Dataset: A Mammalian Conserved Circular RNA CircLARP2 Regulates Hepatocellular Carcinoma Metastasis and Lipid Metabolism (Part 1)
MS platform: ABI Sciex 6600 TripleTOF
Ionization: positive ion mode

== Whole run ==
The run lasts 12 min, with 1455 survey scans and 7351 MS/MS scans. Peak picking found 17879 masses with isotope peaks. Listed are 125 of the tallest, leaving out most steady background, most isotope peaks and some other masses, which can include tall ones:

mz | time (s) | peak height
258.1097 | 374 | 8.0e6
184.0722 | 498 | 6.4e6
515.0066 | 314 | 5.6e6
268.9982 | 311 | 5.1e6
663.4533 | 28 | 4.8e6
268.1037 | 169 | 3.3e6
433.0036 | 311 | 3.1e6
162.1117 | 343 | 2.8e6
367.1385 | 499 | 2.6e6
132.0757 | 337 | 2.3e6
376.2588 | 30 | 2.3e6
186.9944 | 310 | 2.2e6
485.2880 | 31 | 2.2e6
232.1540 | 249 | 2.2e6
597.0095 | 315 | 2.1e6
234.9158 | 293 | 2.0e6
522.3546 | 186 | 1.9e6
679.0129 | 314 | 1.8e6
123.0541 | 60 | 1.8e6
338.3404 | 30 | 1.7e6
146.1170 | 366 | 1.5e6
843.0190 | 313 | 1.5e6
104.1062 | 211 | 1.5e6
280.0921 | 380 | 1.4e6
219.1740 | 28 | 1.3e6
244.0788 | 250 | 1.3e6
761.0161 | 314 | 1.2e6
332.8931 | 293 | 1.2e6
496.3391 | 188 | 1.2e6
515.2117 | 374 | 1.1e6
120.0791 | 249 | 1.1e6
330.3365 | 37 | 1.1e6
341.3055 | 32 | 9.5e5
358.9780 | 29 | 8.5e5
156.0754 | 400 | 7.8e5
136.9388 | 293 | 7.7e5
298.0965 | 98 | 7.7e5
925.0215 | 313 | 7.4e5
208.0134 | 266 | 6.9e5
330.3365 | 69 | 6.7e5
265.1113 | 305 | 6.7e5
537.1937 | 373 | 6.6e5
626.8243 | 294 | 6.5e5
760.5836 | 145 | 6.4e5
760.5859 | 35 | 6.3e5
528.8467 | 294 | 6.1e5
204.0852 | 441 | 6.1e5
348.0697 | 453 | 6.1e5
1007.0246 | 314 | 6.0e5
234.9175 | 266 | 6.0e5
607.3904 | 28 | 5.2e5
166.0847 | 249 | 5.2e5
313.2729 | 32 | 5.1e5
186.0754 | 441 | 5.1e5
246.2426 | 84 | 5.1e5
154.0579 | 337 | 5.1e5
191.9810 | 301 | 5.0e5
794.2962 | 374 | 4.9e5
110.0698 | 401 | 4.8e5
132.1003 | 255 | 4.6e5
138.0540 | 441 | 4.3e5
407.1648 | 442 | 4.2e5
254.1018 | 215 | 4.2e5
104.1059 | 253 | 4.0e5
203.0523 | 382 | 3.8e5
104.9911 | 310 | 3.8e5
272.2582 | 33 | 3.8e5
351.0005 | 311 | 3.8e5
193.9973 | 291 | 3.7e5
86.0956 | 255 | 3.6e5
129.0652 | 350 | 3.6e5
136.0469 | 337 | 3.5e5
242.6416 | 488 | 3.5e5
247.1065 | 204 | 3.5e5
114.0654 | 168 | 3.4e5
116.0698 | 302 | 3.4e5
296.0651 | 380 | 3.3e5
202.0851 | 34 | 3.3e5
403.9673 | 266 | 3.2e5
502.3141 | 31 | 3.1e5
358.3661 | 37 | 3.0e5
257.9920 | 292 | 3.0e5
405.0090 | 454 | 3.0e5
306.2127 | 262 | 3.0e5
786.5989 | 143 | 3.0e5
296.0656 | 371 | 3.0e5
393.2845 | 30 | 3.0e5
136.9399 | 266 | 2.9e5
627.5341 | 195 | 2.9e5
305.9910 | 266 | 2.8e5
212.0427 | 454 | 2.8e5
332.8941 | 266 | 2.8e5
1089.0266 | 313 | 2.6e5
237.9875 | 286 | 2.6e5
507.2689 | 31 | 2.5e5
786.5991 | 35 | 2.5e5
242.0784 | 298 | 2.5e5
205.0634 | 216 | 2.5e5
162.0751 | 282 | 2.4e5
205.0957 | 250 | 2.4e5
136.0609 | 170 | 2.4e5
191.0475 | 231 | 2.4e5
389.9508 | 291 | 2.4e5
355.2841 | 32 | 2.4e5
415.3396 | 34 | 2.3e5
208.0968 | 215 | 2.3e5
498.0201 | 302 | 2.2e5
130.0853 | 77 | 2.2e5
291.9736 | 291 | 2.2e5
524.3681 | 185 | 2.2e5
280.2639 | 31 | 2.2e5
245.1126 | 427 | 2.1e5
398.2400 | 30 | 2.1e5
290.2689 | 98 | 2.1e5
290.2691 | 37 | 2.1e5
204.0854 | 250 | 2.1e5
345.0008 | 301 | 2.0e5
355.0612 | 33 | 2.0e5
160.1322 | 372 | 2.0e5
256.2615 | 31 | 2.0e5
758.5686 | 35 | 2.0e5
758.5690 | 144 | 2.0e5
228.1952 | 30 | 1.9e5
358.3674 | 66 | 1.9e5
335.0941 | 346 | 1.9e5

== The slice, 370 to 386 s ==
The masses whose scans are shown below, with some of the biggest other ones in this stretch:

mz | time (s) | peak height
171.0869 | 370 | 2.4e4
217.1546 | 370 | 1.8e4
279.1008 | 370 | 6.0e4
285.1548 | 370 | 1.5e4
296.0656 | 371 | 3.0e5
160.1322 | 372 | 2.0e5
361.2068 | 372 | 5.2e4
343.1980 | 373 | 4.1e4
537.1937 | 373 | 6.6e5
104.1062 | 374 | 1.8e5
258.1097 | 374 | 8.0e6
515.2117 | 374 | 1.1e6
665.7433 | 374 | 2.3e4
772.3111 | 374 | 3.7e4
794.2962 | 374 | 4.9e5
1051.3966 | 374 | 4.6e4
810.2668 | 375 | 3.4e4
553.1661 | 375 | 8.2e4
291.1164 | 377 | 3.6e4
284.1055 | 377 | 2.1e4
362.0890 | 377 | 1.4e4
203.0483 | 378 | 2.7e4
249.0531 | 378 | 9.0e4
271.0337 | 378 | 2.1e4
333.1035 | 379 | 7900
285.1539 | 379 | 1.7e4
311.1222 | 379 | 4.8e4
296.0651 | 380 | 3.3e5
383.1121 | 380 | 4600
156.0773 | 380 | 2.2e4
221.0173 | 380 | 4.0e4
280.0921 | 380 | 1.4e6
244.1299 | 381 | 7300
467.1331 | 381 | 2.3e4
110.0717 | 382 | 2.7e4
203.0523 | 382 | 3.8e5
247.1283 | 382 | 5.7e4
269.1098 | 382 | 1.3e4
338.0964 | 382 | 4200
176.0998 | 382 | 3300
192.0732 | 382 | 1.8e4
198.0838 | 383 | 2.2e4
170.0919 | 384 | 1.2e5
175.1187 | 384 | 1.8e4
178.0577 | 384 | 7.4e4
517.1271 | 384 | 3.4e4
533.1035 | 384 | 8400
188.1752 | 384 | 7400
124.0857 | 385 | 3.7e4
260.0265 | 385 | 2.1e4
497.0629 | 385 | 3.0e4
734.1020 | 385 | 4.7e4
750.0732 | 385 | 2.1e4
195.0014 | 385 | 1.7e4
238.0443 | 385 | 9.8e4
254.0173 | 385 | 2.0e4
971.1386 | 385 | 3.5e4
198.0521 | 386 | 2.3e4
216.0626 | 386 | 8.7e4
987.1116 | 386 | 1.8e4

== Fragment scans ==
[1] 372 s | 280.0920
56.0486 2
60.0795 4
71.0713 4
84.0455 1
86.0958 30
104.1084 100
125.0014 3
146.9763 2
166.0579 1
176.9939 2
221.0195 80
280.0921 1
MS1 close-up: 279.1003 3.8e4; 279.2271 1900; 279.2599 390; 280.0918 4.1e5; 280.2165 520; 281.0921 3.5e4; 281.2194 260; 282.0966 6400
Glycero-3-phosphocholine, C8H20NO6P, [M+Na]+, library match (level 2). SMILES C[N+](C)(C)CCOP(=O)([O-])OCC(O)CO. Belongs to Glycerophospholipids.
Peak assignments:
- 280.0921 = precursor
- 221.0195 = C5H11NaO6P+ (*CCOP(=O)([O-])OCC(O)CO)
- 86.0958 = C5H12N+ loss of C3H8NaO6P
- 60.0795 = C3H10N+ protonated trimethylamine

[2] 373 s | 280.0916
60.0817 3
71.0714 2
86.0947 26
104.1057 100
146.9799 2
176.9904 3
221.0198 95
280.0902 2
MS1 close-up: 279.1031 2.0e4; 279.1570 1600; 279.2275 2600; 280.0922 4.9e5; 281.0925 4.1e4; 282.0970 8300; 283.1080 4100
Putatively Glycero-3-phosphocholine (C8H20NO6P, [M+Na]+): C[N+](C)(C)CCOP(=O)([O-])OCC(O)CO. Belongs to Lipids and lipid-like molecules > Glycerophospholipids.
Peak assignments:
- 280.0902 = precursor
- 221.0198 = C5H11NaO6P+ (*CCOP(=O)([O-])OCC(O)CO)
- 176.9904 = C3H7NaO5P+ loss of C5H13NO
- 104.1057 = C5H14NO+ choline
- 60.0817 = C3H10N+ protonated trimethylamine

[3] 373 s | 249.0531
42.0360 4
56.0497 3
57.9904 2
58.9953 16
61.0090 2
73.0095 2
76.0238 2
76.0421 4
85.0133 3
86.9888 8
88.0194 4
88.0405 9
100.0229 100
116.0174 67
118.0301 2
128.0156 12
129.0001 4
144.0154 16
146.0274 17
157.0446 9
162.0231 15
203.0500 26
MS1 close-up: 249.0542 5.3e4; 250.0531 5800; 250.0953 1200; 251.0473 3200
C8H13N2O5S+; most likely C8H12N2O5S as [M+H]+. No structure assigned. Likely class: Carboxylic acids and derivatives.
Peak assignments:
- 162.0231 = C5H8NO3S+ loss of C3H5NO2
- 146.0274 = C5H8NO2S+ loss of C3H5NO3
- 128.0156 = C5H6NOS+ loss of C3H7NO4
- 116.0174 = C4H6NOS+ loss of C4H7NO4
- 88.0405 = C3H6NO2+ loss of C5H7NO3S
- 86.9888 = C3H3OS+ loss of C5H10N2O4
- 58.9953 = C2H3S+ loss of C6H10N2O5
Ranked candidates for C8H12N2O5S [M+H]+:
- 17% CC1(C(=O)O)NC(C(=O)NCC(=O)O)CS1 (in silico)
- 3% O=C(O)CNC(=O)C1CSCC(C(=O)O)N1 (in silico)
- 80% other

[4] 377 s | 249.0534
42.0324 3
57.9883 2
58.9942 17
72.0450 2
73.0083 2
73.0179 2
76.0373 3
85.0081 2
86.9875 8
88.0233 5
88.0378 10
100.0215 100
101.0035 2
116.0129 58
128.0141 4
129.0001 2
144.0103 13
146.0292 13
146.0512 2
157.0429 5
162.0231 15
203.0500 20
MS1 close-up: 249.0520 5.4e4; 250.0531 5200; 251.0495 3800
C8H13N2O5S+; most likely C8H12N2O5S as [M+H]+. No structure assigned. Likely class: Carboxylic acids and derivatives.
Peak assignments:
- 162.0231 = C5H8NO3S+ loss of C3H5NO2
- 157.0429 = C6H9N2OS+ loss of C2H4O4
- 144.0103 = C5H6NO2S+ loss of C3H7NO3
- 100.0215 = C4H6NS+ loss of C4H7NO5
- 88.0378 = C3H6NO2+ loss of C5H7NO3S
- 58.9942 = C2H3S+ loss of C6H10N2O5
Ranked candidates for C8H12N2O5S [M+H]+:
- 17% CC1(C(=O)O)NC(C(=O)NCC(=O)O)CS1 (in silico)
- 3% O=C(O)CNC(=O)C1CSCC(C(=O)O)N1 (in silico)
- 80% other

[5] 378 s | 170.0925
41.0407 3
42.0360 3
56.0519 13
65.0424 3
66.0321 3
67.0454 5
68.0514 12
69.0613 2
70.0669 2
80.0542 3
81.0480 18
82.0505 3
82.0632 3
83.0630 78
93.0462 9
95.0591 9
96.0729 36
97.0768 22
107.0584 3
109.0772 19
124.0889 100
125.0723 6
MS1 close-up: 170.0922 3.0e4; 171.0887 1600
The ion is C7H12N3O2+. A better scan would help confirm this. Much of the strong signal is not assigned to this ion.

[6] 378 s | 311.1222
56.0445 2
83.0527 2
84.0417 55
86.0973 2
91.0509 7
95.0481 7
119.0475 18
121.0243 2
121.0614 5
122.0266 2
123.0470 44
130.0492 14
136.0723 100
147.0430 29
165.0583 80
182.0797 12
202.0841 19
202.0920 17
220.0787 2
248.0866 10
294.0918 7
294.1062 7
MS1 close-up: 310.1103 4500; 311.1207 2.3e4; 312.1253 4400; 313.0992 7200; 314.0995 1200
Neutral formula C14H18N2O6 ([M+H]+); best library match Glutamyltyrosine, SMILES NC(CCC(O)=NC(Cc1ccc(O)cc1)C(=O)O)C(=O)O. Compound class: Organic acids and derivatives > Carboxylic acids and derivatives.
Peak assignments:
- 202.0841 = C12H12NO2+ loss of C2H7NO4
- 182.0797 = C9H12NO3+ loss of C5H7NO3
- 147.0430 = C9H7O2+ loss of C5H12N2O4
- 130.0492 = C5H8NO3+ loss of C9H11NO3
- 119.0475 = C8H7O+ loss of C6H12N2O5

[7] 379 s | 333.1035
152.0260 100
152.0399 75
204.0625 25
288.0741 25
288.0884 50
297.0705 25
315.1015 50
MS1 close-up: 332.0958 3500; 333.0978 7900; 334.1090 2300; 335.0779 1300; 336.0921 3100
The ion is C14H18N2NaO6+. Another ion of the same compound would help confirm this.

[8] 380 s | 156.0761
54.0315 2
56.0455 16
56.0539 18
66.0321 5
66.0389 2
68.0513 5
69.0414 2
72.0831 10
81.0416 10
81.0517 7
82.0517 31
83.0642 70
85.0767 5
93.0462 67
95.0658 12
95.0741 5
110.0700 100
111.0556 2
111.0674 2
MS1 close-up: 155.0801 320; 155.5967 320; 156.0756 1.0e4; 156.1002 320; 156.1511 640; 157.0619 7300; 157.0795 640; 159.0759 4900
Neutral formula C6H9N3O2 ([M+H]+); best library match histidine, SMILES NC(Cc1cnc[nH]1)C(=O)O. (Carboxylic acids and derivatives).
Peak assignments:
- 111.0556 = C5H7N2O+ loss of CH3NO
- 110.0700 = C5H8N3+ histidine immonium

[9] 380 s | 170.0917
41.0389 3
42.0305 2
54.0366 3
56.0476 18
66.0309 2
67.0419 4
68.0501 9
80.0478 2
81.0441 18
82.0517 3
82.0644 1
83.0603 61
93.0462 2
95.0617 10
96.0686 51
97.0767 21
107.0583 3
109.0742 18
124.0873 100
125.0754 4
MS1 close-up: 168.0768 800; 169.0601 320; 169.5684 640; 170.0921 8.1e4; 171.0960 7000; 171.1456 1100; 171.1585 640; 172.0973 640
[M+H]+ of C7H11N3O2, probably 1-Methyl-L-histidine, Cn1cnc(CC(N)C(=O)O)c1. Likely class: Carboxylic acids and derivatives.
Peak assignments:
- 124.0873 = C6H10N3+ loss of CH2O2
- 97.0767 = C5H9N2+ (*Cc1cn(C)cn1)
- 83.0603 = C4H7N2+ (*c1cn(C)cn1)
- 81.0441 = C4H5N2+ (*c1cn(C)cn1)
- 68.0501 = C4H6N+ loss of C3H6N2O2
Ranked candidates for C7H11N3O2 [M+H]+:
- 88% 1-Methyl-L-histidine, Cn1cnc(CC(N)C(=O)O)c1
- 12% other

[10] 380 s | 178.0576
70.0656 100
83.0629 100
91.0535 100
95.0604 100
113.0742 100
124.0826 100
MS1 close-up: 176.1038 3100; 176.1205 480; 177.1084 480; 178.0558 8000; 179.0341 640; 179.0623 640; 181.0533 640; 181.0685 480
Ion formula probably C6H9N3NaO2+. Another ion of the same compound would help confirm this. Much of the strong signal is not assigned to this ion.

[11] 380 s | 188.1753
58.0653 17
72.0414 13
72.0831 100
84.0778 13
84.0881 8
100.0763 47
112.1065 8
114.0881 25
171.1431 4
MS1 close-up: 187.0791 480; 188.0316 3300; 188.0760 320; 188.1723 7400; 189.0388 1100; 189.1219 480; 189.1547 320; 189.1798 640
The ion is C9H22N3O+. A better scan would help confirm this. Much of the strong signal is not assigned to this ion.

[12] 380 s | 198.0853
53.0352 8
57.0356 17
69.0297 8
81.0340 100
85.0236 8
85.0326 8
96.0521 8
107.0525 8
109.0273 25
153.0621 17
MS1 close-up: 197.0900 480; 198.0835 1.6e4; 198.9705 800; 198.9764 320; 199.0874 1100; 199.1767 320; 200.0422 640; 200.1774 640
[M+Na]+ of C6H13N3O3, probably Citrulline, NC(=O)NCCCC(N)C(=O)O. Likely class: Carboxylic acids and derivatives. Another ion of the same compound would help confirm this.
Peak assignments:
- 153.0621 = C5H10N2NaO2+ loss of CH3NO
- 81.0340 = C5H5O+

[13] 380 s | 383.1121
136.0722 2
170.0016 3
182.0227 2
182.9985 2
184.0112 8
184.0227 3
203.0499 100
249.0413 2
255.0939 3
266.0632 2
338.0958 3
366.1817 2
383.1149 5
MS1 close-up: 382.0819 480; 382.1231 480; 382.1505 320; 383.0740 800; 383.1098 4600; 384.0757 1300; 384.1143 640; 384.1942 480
Ion formula probably C12H24NaO12+. Another ion of the same compound would help confirm this. Much of the strong signal is not assigned to this ion.

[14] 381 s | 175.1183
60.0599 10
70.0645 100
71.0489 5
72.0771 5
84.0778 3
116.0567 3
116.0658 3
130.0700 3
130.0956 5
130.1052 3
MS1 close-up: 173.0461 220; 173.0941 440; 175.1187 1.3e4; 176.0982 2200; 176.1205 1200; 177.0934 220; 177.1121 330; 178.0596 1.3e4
Arginine, C6H14N4O2, [M+H]+, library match (level 2). SMILES N=C(N)NCCCC(N)C(=O)O. Compound class: Carboxylic acids and derivatives.
Peak assignments:
- 71.0489 = C4H7O+ loss of C2H8N4O
- 70.0645 = C4H8N+ loss of C2H7N3O2

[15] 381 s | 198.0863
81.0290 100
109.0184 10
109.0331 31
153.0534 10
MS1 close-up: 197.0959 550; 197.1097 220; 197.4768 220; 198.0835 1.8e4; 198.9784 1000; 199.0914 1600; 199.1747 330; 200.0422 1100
[M+Na]+ of C6H13N3O3, probably Citrulline, NC(=O)NCCCC(N)C(=O)O. Likely class: Carboxylic acids and derivatives. Another ion of the same compound would help confirm this.

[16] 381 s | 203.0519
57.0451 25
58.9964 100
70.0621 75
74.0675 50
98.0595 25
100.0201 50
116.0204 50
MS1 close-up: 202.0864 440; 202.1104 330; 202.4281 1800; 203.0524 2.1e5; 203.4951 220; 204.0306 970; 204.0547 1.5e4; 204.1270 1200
Ion formula probably C6H12NaO6+. Possibly formed in the source. Much of the strong signal is not assigned to this ion.

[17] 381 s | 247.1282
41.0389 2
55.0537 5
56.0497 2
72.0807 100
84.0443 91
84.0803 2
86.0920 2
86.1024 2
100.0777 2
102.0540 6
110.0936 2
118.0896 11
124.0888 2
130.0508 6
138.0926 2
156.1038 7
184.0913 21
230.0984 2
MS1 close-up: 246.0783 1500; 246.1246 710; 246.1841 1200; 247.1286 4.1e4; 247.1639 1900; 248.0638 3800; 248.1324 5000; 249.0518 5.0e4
[M+H]+ of C10H18N2O5, probably gamma-glutamylvaline, CC(C)C(NC(=O)CCC(N)C(=O)O)C(=O)O. Likely class: Carboxylic acids and derivatives.
Peak assignments:
- 130.0508 = C5H8NO3+ (*C(=O)CCC(N)C(=O)O)
- 102.0540 = C4H8NO2+ (*CCC(N)C(=O)O)
- 84.0443 = C4H6NO+ loss of C6H13NO4
- 72.0807 = C4H10N+ valine immonium
- 55.0537 = C4H7+ loss of C6H12N2O5
Ranked candidates for C10H18N2O5 [M+H]+:
- 70% gamma-glutamylvaline, CC(C)C(NC(=O)CCC(N)C(=O)O)C(=O)O
- 4% 2-amino-5-[[(1S)-1-carboxybutyl]amino]-5-oxopentanoic acid, CCCC(NC(=O)CCC(N)C(=O)O)C(=O)O
- 26% other

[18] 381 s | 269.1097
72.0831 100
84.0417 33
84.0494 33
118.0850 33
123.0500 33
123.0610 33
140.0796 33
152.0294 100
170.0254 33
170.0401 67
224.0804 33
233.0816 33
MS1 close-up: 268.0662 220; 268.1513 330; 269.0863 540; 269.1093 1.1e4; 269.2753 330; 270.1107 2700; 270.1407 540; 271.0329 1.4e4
Appears at about the same time as scan 17, and the two masses fit one molecule, C10H18N2O5, as [M+H]+ there and [M+Na]+ here. So this ion is probably C10H18N2NaO5+.

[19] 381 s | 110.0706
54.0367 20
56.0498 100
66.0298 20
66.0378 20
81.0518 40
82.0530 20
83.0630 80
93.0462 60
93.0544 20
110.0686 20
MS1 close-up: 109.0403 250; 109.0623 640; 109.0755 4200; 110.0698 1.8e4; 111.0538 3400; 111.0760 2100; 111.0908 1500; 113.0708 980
The ion is C5H8N3+. A better scan would help confirm this.

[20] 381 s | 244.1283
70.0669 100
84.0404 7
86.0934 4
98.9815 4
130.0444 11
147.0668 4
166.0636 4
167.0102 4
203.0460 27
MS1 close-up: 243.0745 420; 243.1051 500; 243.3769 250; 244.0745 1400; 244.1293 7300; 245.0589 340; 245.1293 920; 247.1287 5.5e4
The ion is C10H18N3O4+. A better scan would help confirm this. Much of the strong signal is not assigned to this ion.

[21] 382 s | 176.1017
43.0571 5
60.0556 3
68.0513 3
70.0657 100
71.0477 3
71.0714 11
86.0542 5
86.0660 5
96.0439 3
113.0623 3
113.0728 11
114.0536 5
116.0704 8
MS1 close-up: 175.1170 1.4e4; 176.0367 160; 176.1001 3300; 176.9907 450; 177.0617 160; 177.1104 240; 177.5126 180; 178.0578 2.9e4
Neutral formula C6H13N3O3 ([M+H]+); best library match Citrulline, SMILES N=C(O)NCCCC(N)C(=O)O. Regioisomers cannot be ruled out by MS2. Compound class: Organic acids and derivatives > Carboxylic acids and derivatives.
Peak assignments:
- 116.0704 = C5H10NO2+ (*CCCC(N)C(=O)O)
- 114.0536 = C5H8NO2+ loss of CH6N2O
- 96.0439 = C5H6NO+
- 70.0657 = C4H8N+ loss of C2H6N2O3

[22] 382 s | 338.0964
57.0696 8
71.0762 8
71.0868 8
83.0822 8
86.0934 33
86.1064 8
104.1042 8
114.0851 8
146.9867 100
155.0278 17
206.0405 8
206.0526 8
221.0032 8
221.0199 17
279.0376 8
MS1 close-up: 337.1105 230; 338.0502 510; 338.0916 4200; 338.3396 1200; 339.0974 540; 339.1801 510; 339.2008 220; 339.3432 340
Low-mass fragments fit 71.0868 C5H11+, 57.0696 C4H9+.

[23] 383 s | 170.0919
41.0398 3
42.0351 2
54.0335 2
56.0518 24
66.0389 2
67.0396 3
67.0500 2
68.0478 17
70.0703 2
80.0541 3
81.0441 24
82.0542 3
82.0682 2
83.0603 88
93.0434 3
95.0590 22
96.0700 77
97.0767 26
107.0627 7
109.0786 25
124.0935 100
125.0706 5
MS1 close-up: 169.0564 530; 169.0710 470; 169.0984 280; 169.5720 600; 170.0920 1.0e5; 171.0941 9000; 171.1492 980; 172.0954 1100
C7H12N3O2+; most likely C7H11N3O2 as [M+H]+. No structure assigned. Much of the strong signal is not assigned to this ion.

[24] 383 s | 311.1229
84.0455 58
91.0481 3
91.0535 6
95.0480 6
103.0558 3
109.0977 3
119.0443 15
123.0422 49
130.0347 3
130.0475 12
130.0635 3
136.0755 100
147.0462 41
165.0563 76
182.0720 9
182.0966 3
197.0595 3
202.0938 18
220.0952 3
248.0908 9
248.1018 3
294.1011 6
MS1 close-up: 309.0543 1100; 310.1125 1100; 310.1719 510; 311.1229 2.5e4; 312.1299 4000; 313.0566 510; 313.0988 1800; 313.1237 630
[M+H]+ of C14H18N2O6, probably Glutamyltyrosine, NC(CCC(=O)NC(Cc1ccc(O)cc1)C(=O)O)C(=O)O. Likely class: Carboxylic acids and derivatives.
Peak assignments:
- 248.0908 = C13H14NO4+ loss of CH5NO2
- 136.0755 = C8H10NO+ tyrosine immonium
- 119.0443 = C3H7N2O3+ loss of C11H12O3
- 95.0480 = C6H7O+ (*c1ccc(O)cc1)
- 91.0535 = C7H7+ benzyl/tropylium
- 84.0455 = C4H6NO+
Ranked candidates for C14H18N2O6 [M+H]+:
- 87% Glutamyltyrosine, NC(CCC(=O)NC(Cc1ccc(O)cc1)C(=O)O)C(=O)O
- 13% other

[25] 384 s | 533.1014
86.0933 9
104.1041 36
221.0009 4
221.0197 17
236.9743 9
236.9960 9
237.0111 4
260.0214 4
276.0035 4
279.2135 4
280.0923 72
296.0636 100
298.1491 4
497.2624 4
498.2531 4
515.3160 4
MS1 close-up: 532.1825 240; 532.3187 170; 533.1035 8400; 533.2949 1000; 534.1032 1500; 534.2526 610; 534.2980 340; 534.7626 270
Tentative formulas, best first: C15H27N4O13P2+ 0.19.

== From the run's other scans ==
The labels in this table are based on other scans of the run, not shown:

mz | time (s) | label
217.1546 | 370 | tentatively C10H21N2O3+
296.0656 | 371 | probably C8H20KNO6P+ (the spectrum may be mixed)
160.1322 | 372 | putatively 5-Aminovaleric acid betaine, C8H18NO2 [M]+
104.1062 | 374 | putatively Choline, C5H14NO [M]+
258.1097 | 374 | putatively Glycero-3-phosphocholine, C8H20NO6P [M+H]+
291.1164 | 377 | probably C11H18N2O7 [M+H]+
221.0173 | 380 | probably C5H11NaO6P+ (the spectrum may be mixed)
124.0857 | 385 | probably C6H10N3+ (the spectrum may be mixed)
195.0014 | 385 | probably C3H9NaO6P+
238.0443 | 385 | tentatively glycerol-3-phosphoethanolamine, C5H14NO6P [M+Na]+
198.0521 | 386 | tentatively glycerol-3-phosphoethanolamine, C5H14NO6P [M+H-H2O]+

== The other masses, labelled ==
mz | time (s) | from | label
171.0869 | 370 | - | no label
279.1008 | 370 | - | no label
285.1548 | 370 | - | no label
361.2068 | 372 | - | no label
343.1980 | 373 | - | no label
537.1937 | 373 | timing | probably [2M+Na]+ of the molecule that gives 258.1097 (putatively Glycero-3-phosphocholine)
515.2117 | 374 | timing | probably [2M+H]+ of the molecule that gives 258.1097 (putatively Glycero-3-phosphocholine)
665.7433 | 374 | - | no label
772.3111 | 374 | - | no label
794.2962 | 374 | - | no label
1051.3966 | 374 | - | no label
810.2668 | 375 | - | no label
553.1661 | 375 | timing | probably [2M+K]+ of the molecule that gives 258.1097 (putatively Glycero-3-phosphocholine)
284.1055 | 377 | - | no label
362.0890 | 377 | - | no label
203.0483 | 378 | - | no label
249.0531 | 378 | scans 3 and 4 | probably C8H12N2O5S [M+H]+
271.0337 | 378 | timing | probably [M+Na]+ of the molecule that gives 249.0531 (C8H12N2O5S)
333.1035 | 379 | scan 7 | probably C14H18N2NaO6+
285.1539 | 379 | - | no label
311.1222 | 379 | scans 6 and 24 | putatively Glutamyltyrosine, C14H18N2O6 [M+H]+
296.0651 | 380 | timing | probably [M+K]+ of the molecule that gives 280.0921 (putatively Glycero-3-phosphocholine)
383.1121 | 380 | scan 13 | tentatively C12H24NaO12+ (the spectrum may be mixed)
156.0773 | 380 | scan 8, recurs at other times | putatively histidine, C6H9N3O2 [M+H]+ (perhaps background, or a peak's tail)
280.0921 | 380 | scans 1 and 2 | putatively Glycero-3-phosphocholine, C8H20NO6P [M+Na]+
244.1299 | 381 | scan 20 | probably C10H18N3O4+ (the spectrum may be mixed)
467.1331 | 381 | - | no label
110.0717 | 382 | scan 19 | probably C5H8N3+
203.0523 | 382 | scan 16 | tentatively C6H12NaO6+ (the spectrum may be mixed)
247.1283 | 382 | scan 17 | likely gamma-glutamylvaline, C10H18N2O5 [M+H]+
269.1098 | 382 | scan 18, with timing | probably [M+Na]+ of the molecule that gives 247.1283 (likely gamma-glutamylvaline)
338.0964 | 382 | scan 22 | no label
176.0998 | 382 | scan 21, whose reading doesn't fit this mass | no label
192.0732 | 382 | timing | probably [M+Na]+ of the molecule that gives 170.0919 (likely 1-Methyl-L-histidine)
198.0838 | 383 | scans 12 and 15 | likely Citrulline, C6H13N3O3 [M+Na]+
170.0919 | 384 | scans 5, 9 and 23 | likely 1-Methyl-L-histidine, C7H11N3O2 [M+H]+
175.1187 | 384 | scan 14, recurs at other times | putatively Arginine, C6H14N4O2 [M+H]+ (perhaps background, or a peak's tail)
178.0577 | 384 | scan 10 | tentatively C6H9N3NaO2+ (the spectrum may be mixed)
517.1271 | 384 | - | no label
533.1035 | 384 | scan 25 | no label
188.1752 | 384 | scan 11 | probably C9H22N3O+ (the spectrum may be mixed)
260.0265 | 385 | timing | probably [M+2Na-H]+ of the molecule that gives 238.0443 (tentatively glycerol-3-phosphoethanolamine)
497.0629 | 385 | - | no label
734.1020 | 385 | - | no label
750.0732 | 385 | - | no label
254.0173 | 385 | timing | probably [M+K]+ of the molecule that gives 238.0443 (tentatively glycerol-3-phosphoethanolamine)
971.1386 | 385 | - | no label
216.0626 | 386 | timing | probably [M+H]+ of the molecule that gives 238.0443 (tentatively glycerol-3-phosphoethanolamine)
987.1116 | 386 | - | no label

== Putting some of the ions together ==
- At 374 s, 4 masses probably come from one molecule, putatively Glycero-3-phosphocholine (C8H20NO6P): 258.1097 [M+H]+, 515.2117 [2M+H]+, 537.1937 [2M+Na]+ and 553.1661 [2M+K]+.
- At 378 s, 2 masses probably come from one molecule, C8H12N2O5S: 249.0531 [M+H]+ and 271.0337 [M+Na]+.
- At 380 s, 2 masses probably come from one molecule, putatively Glycero-3-phosphocholine (C8H20NO6P): 280.0921 [M+Na]+ and 296.0651 [M+K]+.
- At 382 s, 2 masses probably come from one molecule, likely gamma-glutamylvaline (C10H18N2O5): 247.1283 [M+H]+ and 269.1098 [M+Na]+.
- At 384 s, 2 masses probably come from one molecule, likely 1-Methyl-L-histidine (C7H11N3O2): 170.0919 [M+H]+ and 192.0732 [M+Na]+.
- At 385 s, 4 masses probably come from one molecule, tentatively glycerol-3-phosphoethanolamine (C5H14NO6P): 238.0443 [M+Na]+, 216.0626 [M+H]+, 254.0173 [M+K]+ and 260.0265 [M+2Na-H]+.